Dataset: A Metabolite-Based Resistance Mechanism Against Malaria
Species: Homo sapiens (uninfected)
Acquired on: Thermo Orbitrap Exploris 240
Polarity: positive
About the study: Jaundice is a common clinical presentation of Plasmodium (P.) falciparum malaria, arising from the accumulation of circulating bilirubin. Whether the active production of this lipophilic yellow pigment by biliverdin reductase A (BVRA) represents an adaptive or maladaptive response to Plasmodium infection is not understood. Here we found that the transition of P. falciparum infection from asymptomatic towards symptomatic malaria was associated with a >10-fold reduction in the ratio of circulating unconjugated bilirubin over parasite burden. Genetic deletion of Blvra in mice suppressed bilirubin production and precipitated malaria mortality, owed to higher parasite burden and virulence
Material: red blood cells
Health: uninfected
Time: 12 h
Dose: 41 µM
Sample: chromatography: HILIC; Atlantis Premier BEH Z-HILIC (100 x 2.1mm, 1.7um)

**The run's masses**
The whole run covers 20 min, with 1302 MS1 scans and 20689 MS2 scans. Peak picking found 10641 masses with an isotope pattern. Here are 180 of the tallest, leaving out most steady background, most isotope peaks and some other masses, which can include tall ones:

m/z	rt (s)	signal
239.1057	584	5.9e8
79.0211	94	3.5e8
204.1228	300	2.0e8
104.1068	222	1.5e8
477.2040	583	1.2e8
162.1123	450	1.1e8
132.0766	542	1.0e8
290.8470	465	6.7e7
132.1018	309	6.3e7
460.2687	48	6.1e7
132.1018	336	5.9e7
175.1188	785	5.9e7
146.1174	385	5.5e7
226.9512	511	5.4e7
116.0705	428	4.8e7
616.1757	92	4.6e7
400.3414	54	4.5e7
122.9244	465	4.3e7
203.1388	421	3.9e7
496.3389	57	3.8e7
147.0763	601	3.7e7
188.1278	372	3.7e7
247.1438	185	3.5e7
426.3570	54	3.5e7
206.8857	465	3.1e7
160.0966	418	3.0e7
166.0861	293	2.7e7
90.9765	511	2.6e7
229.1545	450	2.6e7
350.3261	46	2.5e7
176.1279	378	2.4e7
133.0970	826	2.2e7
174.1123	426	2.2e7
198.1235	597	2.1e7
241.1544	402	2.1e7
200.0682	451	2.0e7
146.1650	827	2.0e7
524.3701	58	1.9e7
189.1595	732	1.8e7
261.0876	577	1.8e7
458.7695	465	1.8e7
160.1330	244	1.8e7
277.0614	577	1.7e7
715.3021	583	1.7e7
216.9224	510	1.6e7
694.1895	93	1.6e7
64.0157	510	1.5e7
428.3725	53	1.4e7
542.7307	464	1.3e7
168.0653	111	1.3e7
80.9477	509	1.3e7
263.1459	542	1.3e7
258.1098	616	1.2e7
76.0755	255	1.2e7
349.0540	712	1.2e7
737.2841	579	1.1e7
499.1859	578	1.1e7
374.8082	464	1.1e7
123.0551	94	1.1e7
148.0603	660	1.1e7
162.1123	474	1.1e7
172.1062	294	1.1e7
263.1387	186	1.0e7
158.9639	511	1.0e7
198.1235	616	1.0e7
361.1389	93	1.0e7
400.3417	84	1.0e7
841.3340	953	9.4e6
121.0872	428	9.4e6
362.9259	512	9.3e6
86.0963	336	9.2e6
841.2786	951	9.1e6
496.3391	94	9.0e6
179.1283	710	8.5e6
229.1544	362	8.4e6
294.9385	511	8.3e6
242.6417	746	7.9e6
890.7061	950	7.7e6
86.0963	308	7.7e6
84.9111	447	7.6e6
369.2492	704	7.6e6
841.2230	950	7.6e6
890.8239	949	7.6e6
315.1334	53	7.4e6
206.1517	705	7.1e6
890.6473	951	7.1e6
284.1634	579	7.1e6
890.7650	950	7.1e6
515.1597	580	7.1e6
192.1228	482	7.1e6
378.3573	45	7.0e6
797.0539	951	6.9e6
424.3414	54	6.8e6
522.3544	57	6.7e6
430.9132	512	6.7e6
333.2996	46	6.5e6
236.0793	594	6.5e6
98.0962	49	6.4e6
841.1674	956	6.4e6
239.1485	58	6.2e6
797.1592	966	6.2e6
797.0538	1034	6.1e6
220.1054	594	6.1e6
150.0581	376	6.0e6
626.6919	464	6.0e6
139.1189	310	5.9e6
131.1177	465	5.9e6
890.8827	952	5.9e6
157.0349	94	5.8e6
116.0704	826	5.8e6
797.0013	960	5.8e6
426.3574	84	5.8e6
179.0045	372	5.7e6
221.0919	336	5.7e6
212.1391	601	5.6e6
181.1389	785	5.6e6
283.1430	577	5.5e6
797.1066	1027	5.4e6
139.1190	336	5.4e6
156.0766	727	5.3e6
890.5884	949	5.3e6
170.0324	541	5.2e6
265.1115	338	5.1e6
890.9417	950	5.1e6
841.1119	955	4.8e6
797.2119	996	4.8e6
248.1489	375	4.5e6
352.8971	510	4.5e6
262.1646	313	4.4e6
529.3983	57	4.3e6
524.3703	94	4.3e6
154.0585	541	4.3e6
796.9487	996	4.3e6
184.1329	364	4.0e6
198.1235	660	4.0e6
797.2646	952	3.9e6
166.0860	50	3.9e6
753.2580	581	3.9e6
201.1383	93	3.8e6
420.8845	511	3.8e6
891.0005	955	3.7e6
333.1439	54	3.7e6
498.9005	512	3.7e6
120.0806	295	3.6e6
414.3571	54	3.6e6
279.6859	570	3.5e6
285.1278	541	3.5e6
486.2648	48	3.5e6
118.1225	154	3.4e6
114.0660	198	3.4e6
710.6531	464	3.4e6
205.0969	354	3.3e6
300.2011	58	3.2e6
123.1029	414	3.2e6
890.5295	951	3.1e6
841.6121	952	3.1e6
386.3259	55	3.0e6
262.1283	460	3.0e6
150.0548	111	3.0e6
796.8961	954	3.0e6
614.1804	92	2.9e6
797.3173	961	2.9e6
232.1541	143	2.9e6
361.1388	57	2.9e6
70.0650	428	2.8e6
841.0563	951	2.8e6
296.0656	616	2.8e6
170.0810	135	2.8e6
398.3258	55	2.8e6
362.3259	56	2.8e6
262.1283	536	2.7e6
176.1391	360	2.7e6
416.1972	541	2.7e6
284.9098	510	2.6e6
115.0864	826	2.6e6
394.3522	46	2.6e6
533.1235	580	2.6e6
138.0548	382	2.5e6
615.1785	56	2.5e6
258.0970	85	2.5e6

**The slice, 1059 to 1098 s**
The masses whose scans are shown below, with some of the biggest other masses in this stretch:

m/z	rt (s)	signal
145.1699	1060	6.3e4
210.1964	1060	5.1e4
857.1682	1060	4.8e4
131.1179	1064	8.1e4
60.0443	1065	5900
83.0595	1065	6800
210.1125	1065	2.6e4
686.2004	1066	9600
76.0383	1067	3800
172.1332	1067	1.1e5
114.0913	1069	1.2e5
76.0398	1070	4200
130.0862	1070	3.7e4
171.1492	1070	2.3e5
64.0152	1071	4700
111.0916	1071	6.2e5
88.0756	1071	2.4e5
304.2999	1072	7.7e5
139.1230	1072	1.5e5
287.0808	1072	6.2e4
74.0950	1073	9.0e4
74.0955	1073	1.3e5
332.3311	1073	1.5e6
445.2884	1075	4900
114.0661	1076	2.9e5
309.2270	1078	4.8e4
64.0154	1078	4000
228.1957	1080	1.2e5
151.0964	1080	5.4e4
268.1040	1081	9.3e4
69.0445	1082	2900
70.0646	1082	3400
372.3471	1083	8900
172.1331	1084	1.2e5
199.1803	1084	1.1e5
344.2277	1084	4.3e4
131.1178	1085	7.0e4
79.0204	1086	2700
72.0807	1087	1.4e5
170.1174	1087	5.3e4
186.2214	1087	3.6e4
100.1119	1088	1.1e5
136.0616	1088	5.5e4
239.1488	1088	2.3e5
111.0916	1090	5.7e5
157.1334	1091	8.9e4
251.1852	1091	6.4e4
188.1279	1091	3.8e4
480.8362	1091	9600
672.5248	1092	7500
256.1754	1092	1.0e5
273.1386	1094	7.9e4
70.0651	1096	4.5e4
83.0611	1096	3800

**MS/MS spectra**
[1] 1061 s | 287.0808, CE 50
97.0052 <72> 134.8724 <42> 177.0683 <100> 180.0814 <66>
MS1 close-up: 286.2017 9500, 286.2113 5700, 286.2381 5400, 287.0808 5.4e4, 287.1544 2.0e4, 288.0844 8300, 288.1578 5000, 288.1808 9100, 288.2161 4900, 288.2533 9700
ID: Tentatively CCC1(COP(C)(=O)OC)COP(C)(=O)OC1 (C9H20O6P2, [M+H]+). This scan alone may not settle the call.
Structure candidates for C9H20O6P2 [M+H]+, most likely first: CCC1(COP(C)(=O)OC)COP(C)(=O)OC1 0.66 | something else 0.34

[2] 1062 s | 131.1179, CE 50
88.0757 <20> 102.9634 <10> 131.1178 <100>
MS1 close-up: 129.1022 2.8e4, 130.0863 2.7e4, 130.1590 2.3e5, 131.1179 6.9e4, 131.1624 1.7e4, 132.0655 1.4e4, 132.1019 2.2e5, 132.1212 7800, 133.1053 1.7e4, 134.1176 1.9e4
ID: Likely formula C6H14N2O ([M+H]+, ion C6H15N2O+). This scan alone may not settle the call.
Structure candidates for C6H14N2O [M+H]+, most likely first: 1-Piperazineethanol, OCCN1CCNCC1 0.23 | something else 0.77

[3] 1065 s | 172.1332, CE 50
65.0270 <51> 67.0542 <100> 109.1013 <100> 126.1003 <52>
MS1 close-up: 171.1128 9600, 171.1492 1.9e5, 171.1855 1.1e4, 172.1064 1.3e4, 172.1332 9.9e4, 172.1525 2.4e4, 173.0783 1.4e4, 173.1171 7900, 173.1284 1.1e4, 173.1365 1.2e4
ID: The ion is C9H18NO2+.

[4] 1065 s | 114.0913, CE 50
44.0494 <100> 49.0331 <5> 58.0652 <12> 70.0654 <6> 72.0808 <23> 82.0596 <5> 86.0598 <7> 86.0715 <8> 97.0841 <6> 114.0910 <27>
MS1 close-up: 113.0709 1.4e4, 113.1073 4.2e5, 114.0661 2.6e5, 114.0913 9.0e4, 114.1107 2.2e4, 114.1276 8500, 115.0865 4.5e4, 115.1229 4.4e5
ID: The ion is C6H12NO+.

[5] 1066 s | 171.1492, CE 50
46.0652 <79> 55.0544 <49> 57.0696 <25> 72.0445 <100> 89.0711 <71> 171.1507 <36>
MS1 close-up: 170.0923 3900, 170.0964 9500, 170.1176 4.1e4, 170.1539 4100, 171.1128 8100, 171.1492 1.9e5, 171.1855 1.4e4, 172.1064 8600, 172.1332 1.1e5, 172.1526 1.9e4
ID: C9H18N2O, seen as [M+H]+; assigned to 3-Cyclohexyl-1,1-dimethylurea, CN(C)C(=O)NC1CCCCC1. Class: Organic carbonic acids and derivatives.
Structure candidates for C9H18N2O [M+H]+, most likely first: 3-Cyclohexyl-1,1-dimethylurea, CN(C)C(=O)NC1CCCCC1 0.91 | something else 0.09

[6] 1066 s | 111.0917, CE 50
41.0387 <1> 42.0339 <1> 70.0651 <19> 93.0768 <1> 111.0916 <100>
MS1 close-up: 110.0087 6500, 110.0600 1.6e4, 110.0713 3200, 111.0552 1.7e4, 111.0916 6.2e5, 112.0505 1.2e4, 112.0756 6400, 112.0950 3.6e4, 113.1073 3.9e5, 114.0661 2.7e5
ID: The ion is C6H11N2+.

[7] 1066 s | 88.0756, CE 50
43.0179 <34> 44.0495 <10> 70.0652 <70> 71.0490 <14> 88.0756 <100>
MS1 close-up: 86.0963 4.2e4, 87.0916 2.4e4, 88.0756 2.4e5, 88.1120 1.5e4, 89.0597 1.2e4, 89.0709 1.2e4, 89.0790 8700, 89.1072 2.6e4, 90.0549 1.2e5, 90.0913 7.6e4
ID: Likely formula C4H9NO ([M+H]+, ion C4H10NO+).
Structure candidates for C4H9NO [M+H]+, most likely first: 3-aminobutan-2-one, CC(=O)C(C)N 0.23 | 4-iminobutan-2-ol, CC(O)CC=N 0.03 | something else 0.74

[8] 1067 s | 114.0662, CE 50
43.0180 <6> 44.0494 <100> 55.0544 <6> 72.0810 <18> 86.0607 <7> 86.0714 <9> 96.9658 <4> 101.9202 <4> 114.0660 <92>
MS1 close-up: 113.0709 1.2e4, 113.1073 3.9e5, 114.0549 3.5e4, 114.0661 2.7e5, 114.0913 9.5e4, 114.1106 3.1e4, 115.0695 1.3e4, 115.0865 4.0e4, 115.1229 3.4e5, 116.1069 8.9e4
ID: [M+H]+ of C4H7N3O, probably Creatinine, CN1CC(=O)NC1=N.
Structure candidates for C4H7N3O [M+H]+, most likely first: Creatinine, CN1CC(=O)NC1=N 0.87 | something else 0.13

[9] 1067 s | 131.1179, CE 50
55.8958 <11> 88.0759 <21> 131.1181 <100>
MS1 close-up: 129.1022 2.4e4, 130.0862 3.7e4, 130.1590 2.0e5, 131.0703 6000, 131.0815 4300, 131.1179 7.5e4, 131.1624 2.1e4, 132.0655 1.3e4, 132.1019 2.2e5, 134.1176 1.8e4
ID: Likely formula C6H14N2O ([M+H]+, ion C6H15N2O+). This scan alone may not settle the call.
Structure candidates for C6H14N2O [M+H]+, most likely first: 1-Piperazineethanol, OCCN1CCNCC1 0.23 | something else 0.77

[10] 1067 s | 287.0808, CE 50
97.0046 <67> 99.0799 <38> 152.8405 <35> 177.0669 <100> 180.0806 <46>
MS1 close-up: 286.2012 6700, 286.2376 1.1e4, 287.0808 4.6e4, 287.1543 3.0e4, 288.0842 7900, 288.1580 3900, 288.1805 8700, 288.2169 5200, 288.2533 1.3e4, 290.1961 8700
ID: Tentatively CCC1(COP(C)(=O)OC)COP(C)(=O)OC1 (C9H20O6P2, [M+H]+). This scan alone may not settle the call.
Structure candidates for C9H20O6P2 [M+H]+, most likely first: CCC1(COP(C)(=O)OC)COP(C)(=O)OC1 0.66 | something else 0.34

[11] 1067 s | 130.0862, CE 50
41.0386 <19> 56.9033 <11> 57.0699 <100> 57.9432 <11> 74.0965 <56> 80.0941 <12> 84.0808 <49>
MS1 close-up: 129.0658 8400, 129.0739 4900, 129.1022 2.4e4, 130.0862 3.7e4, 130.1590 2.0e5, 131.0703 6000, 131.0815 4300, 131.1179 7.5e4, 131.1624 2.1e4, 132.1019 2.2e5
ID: Likely formula C6H11NO2 ([M+H]+, ion C6H12NO2+).
Structure candidates for C6H11NO2 [M+H]+, most likely first: Pipecolic acid, O=C(O)C1CCCCN1 0.21 | 2-imino-4-methylpentanoic acid, CC(C)CC(=N)C(=O)O 0.03 | something else 0.76

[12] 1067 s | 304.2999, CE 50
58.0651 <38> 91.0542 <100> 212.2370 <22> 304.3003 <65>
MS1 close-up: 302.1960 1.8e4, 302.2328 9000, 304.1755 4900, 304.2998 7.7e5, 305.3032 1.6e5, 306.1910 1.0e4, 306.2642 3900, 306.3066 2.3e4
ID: [M]+ of C21H38N: Benzododecinium, CCCCCCCCCCCC[N+](C)(C)Cc1ccccc1, or an isomer much like it.

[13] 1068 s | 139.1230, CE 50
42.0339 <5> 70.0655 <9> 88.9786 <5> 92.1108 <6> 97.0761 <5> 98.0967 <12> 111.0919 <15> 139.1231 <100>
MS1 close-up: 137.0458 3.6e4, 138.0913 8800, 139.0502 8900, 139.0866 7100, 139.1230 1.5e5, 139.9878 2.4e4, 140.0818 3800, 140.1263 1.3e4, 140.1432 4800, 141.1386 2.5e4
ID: The ion is C8H15N2+.

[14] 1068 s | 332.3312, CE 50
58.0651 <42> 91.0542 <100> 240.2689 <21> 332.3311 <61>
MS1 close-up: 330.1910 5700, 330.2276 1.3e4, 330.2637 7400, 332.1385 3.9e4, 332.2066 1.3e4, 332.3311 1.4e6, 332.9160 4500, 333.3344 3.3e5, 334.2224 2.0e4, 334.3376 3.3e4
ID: [M]+ of C23H42N: Benzyl-dimethyl-tetradecylammonium, CCCCCCCCCCCCCC[N+](C)(C)Cc1ccccc1, or an isomer much like it.

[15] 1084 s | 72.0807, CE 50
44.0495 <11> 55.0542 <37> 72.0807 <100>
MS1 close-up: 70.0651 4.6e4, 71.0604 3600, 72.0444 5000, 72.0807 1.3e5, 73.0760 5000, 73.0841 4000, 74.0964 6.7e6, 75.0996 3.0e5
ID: Losses from the precursor: NH3 to 55.0542, C2H4 to 44.0495. Likely formula C4H9N ([M+H]+, ion C4H10N+).
Structure candidates, most likely first: Pyrrolidine, C1CCNC1 as [M+H]+ 0.22 | 1-aminobutan-2-ol, CCC(O)CN as [M+H-H2O]+ 0.03 | something else 0.75

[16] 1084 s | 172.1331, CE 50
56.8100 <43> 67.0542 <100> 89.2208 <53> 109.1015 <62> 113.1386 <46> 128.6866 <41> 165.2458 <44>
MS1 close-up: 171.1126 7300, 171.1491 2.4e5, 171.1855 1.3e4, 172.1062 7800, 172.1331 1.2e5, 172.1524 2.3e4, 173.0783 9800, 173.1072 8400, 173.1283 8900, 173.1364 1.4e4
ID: The ion is C9H18NO2+. Some main peaks are unassigned, so the spectrum may be mixed.

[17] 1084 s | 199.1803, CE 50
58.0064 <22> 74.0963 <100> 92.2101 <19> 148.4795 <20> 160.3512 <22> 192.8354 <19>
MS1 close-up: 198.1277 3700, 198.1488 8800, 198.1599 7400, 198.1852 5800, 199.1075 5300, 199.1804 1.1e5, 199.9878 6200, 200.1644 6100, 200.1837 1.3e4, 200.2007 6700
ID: Ion formula probably C11H23N2O+. Some main peaks are unassigned, so the spectrum may be mixed.

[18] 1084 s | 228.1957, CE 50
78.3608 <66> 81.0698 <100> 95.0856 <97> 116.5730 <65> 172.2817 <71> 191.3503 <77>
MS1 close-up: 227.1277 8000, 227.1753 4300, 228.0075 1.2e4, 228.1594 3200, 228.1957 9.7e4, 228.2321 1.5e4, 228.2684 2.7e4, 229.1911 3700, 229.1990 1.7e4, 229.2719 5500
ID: The ion is C13H26NO2+.

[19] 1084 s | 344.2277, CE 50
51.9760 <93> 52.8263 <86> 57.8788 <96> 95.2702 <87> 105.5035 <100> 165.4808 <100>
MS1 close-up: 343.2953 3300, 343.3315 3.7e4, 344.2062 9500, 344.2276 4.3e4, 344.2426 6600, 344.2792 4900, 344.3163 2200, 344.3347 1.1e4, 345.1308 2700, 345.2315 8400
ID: Ion formula probably C14H34NO8+. This scan alone may not settle the call. Some main peaks are unassigned, so the spectrum may be mixed.

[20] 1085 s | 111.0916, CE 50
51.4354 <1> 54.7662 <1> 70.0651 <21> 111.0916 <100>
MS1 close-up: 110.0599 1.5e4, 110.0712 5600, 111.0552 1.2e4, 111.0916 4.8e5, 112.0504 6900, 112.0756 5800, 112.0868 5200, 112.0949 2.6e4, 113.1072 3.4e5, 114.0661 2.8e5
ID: The ion is C6H11N2+. This scan alone may not settle the call.

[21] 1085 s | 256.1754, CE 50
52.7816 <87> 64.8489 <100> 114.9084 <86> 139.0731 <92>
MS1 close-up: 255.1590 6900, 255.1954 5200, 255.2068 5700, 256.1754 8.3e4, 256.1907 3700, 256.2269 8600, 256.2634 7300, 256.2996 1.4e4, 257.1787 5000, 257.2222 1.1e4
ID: The ion is C10H26NO6+. This ion alone may not settle the call. Some main peaks are unassigned, so the spectrum may be mixed.

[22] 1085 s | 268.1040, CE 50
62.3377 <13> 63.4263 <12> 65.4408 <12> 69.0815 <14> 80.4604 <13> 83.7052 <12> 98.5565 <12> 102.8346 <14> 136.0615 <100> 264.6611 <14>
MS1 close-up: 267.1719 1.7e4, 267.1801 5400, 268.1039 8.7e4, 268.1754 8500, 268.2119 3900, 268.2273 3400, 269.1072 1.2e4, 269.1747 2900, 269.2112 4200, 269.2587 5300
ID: Losses from the precursor: C5H8O4 to 136.0615. The ion is C10H14N5O4+. This scan alone may not settle the call. Some main peaks are unassigned, so the spectrum may be mixed.

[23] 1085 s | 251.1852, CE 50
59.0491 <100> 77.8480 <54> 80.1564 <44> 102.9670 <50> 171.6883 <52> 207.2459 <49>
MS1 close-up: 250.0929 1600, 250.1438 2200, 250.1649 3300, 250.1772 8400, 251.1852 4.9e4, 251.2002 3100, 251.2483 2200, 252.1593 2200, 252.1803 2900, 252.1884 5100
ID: Ion formula probably C12H27O5+. This scan alone may not settle the call. Some main peaks are unassigned, so the spectrum may be mixed.

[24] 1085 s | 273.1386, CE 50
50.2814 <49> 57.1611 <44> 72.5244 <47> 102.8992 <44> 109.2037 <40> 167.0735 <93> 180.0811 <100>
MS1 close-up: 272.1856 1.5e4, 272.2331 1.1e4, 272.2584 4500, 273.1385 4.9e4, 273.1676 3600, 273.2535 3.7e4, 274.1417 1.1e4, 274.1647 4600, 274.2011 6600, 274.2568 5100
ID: The ion is C19H17N2+. This scan alone may not settle the call. Some main peaks are unassigned, so the spectrum may be mixed.

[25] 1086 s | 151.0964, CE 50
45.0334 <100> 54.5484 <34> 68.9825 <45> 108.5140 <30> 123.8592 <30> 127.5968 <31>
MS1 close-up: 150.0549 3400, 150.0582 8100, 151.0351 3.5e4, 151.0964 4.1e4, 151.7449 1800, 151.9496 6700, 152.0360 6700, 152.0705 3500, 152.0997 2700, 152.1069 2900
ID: Likely formula C6H14O4 ([M+H]+, ion C6H15O4+). Some main peaks are unassigned, so the spectrum may be mixed. The spectrum may be mixed.

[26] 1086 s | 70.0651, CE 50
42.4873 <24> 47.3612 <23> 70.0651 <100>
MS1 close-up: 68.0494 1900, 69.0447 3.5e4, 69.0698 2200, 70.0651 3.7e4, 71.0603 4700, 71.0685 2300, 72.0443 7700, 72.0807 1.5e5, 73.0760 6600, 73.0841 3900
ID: The ion is C4H8N+. This ion alone may not settle the call.

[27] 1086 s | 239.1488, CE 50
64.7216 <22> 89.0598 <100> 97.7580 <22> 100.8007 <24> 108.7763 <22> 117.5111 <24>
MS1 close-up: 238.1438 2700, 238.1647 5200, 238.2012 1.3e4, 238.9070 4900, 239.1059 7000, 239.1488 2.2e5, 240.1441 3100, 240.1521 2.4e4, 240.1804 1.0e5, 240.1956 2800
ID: The ion is C10H23O6+. This scan alone may not settle the call. Some main peaks are unassigned, so the spectrum may be mixed.

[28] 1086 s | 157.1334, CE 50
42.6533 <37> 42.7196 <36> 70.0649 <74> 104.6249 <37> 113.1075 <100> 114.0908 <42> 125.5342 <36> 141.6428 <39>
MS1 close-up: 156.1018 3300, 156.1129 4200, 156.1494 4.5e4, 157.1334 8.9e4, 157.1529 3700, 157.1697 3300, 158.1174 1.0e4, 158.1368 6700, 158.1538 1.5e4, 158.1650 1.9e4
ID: Likely formula C8H16N2O ([M+H]+, ion C8H17N2O+).

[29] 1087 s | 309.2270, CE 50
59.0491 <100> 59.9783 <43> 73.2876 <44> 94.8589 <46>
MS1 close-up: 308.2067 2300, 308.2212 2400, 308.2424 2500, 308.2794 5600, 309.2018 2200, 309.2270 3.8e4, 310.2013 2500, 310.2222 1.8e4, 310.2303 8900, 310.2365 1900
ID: Ion formula probably C15H33O6+. Some main peaks are unassigned, so the spectrum may be mixed.

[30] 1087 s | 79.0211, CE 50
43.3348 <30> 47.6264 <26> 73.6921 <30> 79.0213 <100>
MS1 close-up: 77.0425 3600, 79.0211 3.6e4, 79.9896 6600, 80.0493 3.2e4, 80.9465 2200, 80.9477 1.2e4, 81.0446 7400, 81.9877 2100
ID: The ion is C2H7OS+. This scan alone may not settle the call.

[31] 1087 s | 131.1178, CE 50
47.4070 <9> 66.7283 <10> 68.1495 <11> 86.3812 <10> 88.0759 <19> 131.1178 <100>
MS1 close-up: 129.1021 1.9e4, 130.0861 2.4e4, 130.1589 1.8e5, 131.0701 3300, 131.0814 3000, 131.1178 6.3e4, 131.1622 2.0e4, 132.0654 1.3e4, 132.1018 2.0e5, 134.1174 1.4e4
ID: The ion is C6H15N2O+. This scan alone may not settle the call.

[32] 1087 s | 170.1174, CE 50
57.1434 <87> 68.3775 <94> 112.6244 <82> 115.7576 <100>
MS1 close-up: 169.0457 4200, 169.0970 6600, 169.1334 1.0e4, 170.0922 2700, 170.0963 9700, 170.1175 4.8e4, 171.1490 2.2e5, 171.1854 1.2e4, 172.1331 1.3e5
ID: The ion is C9H16NO2+. This scan alone may not settle the call. Some main peaks are unassigned, so the spectrum may be mixed.

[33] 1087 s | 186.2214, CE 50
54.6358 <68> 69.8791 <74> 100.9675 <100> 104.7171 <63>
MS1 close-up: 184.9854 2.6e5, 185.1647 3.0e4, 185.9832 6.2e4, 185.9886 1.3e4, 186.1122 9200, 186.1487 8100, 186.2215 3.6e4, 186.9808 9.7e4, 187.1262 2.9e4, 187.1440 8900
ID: The ion is C12H28N+. This scan alone may not settle the call. Some main peaks are unassigned, so the spectrum may be mixed. The spectrum may be mixed.

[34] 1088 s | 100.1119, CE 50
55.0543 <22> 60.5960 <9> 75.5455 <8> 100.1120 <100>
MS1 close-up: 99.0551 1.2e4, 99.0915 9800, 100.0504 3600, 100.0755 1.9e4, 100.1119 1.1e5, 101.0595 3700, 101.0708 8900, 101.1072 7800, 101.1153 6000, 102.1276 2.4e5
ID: Losses from the precursor: C2H7N to 55.0543. The ion is C6H14N+. This scan alone may not settle the call.

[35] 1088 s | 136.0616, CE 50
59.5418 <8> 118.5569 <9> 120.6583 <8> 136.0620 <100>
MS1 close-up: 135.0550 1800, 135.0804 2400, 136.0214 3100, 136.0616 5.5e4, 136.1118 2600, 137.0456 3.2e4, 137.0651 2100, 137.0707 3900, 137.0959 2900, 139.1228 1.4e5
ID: Ion formula probably C5H6N5+. This scan alone may not settle the call.

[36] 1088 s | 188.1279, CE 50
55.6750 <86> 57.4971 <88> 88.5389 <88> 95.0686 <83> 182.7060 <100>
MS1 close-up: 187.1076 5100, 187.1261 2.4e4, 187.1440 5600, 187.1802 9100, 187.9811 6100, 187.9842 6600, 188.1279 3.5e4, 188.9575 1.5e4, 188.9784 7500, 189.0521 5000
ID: Ion formula probably C9H18NO3+. This scan alone may not settle the call. Some main peaks are unassigned, so the spectrum may be mixed.

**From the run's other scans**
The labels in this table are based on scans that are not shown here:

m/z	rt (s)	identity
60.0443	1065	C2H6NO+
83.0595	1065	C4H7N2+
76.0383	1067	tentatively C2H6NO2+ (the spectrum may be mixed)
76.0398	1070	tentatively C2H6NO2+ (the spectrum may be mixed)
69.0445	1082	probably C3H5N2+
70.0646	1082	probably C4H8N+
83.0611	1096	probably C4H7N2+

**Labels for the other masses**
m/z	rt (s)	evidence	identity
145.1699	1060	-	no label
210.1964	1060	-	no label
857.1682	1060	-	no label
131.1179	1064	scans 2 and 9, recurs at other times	probably C6H14N2O [M+H]+ (perhaps background, or a peak's tail)
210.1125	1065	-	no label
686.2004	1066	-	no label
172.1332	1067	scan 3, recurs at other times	C9H18NO2+ (perhaps background, or a peak's tail)
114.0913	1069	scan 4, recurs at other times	C6H12NO+ (perhaps background, or a peak's tail)
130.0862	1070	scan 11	probably C6H11NO2 [M+H]+
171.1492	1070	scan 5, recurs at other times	3-Cyclohexyl-1,1-dimethylurea, C9H18N2O [M+H]+ (perhaps background, or a peak's tail)
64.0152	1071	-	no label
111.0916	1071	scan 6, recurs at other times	C6H11N2+ (perhaps background, or a peak's tail)
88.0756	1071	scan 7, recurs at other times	probably C4H9NO [M+H]+ (perhaps background, or a peak's tail)
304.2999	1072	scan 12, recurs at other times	Benzododecinium or an isomer, C21H38N [M]+, usually a lab contaminant (perhaps background, or a peak's tail)
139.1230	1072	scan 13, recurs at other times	C8H15N2+ (perhaps background, or a peak's tail)
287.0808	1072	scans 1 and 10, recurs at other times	tentatively CCC1(COP(C)(=O)OC)COP(C)(=O)OC1, C9H20O6P2 [M+H]+, usually a lab contaminant (perhaps background, or a peak's tail)
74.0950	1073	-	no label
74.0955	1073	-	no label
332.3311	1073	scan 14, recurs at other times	Benzyl-dimethyl-tetradecylammonium or an isomer, C23H42N [M]+, usually a lab contaminant (perhaps background, or a peak's tail)
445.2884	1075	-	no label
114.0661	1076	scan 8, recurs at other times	likely Creatinine, C4H7N3O [M+H]+ (perhaps background, or a peak's tail)
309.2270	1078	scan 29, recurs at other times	tentatively C15H33O6+ (the spectrum may be mixed) (perhaps background, or a peak's tail)
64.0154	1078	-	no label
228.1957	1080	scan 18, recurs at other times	probably C13H26NO2+ (perhaps background, or a peak's tail)
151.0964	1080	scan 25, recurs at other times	probably C6H14O4 [M+H]+ (the spectrum may be mixed) (perhaps background, or a peak's tail)
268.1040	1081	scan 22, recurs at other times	probably C10H14N5O4+ (the spectrum may be mixed) (perhaps background, or a peak's tail)
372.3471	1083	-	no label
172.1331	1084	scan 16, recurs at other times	probably C9H18NO2+ (the spectrum may be mixed) (perhaps background, or a peak's tail)
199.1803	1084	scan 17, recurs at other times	tentatively C11H23N2O+ (the spectrum may be mixed) (perhaps background, or a peak's tail)
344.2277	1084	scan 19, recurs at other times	tentatively C14H34NO8+ (the spectrum may be mixed) (perhaps background, or a peak's tail)
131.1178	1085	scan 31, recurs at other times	probably C6H15N2O+ (perhaps background, or a peak's tail)
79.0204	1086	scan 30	probably C2H7OS+
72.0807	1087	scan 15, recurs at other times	probably C4H9N [M+H]+ (perhaps background, or a peak's tail)
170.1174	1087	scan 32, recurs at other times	probably C9H16NO2+ (the spectrum may be mixed) (perhaps background, or a peak's tail)
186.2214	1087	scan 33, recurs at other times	probably C12H28N+ (the spectrum may be mixed) (perhaps background, or a peak's tail)
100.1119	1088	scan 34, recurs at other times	probably C6H14N+ (perhaps background, or a peak's tail)
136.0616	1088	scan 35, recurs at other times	tentatively C5H6N5+ (perhaps background, or a peak's tail)
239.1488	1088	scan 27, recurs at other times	probably C10H23O6+ (the spectrum may be mixed) (perhaps background, or a peak's tail)
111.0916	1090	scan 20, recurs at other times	probably C6H11N2+ (perhaps background, or a peak's tail)
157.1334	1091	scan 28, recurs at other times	probably C8H16N2O [M+H]+ (perhaps background, or a peak's tail)
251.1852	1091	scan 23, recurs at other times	tentatively C12H27O5+ (the spectrum may be mixed) (perhaps background, or a peak's tail)
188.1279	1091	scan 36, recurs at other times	tentatively C9H18NO3+ (the spectrum may be mixed) (perhaps background, or a peak's tail)
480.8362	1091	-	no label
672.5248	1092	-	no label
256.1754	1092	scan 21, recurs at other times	probably C10H26NO6+ (the spectrum may be mixed) (perhaps background, or a peak's tail)
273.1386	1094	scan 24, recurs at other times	probably C19H17N2+ (the spectrum may be mixed) (perhaps background, or a peak's tail)
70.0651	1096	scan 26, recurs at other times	probably C4H8N+ (perhaps background, or a peak's tail)